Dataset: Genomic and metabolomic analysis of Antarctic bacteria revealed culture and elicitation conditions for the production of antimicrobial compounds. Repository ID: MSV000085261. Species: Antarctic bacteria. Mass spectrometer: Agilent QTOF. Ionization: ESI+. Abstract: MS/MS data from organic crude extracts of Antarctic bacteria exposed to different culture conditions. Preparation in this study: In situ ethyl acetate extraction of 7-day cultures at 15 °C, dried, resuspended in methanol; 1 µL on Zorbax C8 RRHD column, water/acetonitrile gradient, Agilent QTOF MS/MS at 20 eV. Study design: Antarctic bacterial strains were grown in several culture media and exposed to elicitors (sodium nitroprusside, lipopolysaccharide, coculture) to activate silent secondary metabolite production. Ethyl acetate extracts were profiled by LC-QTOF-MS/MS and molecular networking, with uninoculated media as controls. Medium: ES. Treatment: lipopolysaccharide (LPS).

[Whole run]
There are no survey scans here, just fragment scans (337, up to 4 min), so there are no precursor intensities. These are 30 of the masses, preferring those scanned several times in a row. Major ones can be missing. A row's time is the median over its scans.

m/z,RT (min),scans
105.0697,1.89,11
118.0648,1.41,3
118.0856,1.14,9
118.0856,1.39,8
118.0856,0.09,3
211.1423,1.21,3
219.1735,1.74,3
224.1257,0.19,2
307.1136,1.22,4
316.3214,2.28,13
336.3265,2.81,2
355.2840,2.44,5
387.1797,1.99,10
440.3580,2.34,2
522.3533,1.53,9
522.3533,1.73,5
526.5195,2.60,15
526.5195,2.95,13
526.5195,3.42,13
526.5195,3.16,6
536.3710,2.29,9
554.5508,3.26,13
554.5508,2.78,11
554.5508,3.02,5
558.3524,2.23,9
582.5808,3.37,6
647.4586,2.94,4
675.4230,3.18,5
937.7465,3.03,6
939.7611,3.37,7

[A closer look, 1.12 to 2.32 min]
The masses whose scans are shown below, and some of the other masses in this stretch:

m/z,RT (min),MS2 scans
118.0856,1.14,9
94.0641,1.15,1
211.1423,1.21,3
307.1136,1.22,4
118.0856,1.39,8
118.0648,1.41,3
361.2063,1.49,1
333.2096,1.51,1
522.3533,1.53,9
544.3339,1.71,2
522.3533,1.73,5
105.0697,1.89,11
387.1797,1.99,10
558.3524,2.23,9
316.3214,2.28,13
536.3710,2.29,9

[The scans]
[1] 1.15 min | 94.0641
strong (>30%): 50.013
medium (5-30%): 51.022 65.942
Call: The ion is C6H8N+. This scan alone may not settle the call. Some main peaks are unassigned, so the spectrum may be mixed.

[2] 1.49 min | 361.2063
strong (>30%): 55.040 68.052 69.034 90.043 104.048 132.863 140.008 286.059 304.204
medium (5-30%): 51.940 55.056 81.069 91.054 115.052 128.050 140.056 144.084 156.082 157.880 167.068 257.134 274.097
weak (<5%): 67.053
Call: Low-mass fragments fit 91.054 C7H7+, 55.056 C4H7+. Formula: undetermined. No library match.

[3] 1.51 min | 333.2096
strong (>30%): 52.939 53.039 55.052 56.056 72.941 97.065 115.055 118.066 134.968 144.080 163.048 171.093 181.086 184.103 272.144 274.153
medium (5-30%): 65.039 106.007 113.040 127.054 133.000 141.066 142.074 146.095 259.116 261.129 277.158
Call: Low-mass fragments fit 127.054 C10H7+, 65.039 C5H5+, 53.039 C4H5+. Formula: undetermined. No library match.

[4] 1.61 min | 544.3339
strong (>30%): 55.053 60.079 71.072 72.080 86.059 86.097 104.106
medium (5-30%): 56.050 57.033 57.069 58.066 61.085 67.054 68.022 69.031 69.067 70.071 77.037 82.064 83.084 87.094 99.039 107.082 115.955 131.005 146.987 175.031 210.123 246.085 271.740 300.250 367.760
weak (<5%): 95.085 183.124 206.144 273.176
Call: Best ion formula, uncertain: C26H52NNaO7P+. Estimated probability 0.59. Likely class: Glycerophospholipids.
Annotated peaks:
- 55.053: C4H7+
- 56.050: C3H6N+
- 57.033: C3H5O+
- 57.069: C4H9+
- 58.066: C3H8N+
- 60.079: C3H10N+
- 67.054: C5H7+
- 69.031: C2H6NaO+
- 72.080: C4H10N+
- 83.084: C6H11+
- 86.059: C4H8NO+
- 86.097: C5H12N+
- 95.085: C7H11+
- 104.106: C5H14NO+
- 246.085: C8H18NNaO4P+
- 300.250: C17H34NO3+

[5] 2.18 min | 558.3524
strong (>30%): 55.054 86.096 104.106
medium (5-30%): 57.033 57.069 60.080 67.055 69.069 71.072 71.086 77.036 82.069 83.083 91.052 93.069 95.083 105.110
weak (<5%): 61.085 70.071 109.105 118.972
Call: Tentatively the lipid LPC 19:1 (C27H54NO7P, [M+Na]+). Estimated probability 0.71.
Annotated peaks:
- 55.054: C4H7+
- 57.033: C3H5O+
- 57.069: C4H9+
- 60.080: C3H10N+
- 67.055: C5H7+
- 69.069: C5H9+
- 71.086: C5H11+
- 86.096: C5H12N+
- 93.069: C7H9+
- 104.106: C5H14NO+

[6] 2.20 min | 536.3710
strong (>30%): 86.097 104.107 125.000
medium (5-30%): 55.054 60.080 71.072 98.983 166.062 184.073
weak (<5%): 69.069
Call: Elutes with scan 5, and together they fit one molecule, C27H54NO7P, as [M+Na]+ there and [M+H]+ here. [M+H]+ of LPC 19:1, C27H54NO7P. Estimated probability 0.96.
Annotated peaks:
- 55.054: C4H7+
- 60.080: C3H10N+
- 69.069: C5H9+
- 86.097: C5H12N+
- 98.983: H4O4P+
- 104.107: C5H14NO+
- 125.000: C2H6O4P+
- 166.062: C5H13NO3P+
- 184.073: C5H15NO4P+

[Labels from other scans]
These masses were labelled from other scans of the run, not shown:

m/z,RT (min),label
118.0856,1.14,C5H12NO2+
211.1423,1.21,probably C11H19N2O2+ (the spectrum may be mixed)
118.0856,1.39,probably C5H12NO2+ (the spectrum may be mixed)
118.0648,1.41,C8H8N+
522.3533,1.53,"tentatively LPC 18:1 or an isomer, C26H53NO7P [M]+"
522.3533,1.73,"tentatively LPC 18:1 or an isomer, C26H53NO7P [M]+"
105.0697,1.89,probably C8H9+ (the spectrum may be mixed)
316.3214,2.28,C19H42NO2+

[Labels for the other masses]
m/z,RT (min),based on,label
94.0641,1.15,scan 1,probably C6H8N+ (the spectrum may be mixed)
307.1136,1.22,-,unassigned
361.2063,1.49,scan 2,unassigned
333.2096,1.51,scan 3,unassigned
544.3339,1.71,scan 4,tentatively C26H52NNaO7P+
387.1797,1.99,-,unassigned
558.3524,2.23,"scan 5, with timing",probably [M+Na]+ of the molecule that gives 536.3710 (LPC 19:1)
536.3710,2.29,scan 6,"LPC 19:1, C27H54NO7P [M+H]+"

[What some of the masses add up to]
- At 2.29 min, 2 masses probably come from one molecule, LPC 19:1 (C27H54NO7P): 536.3710 [M+H]+ and 558.3524 [M+Na]+.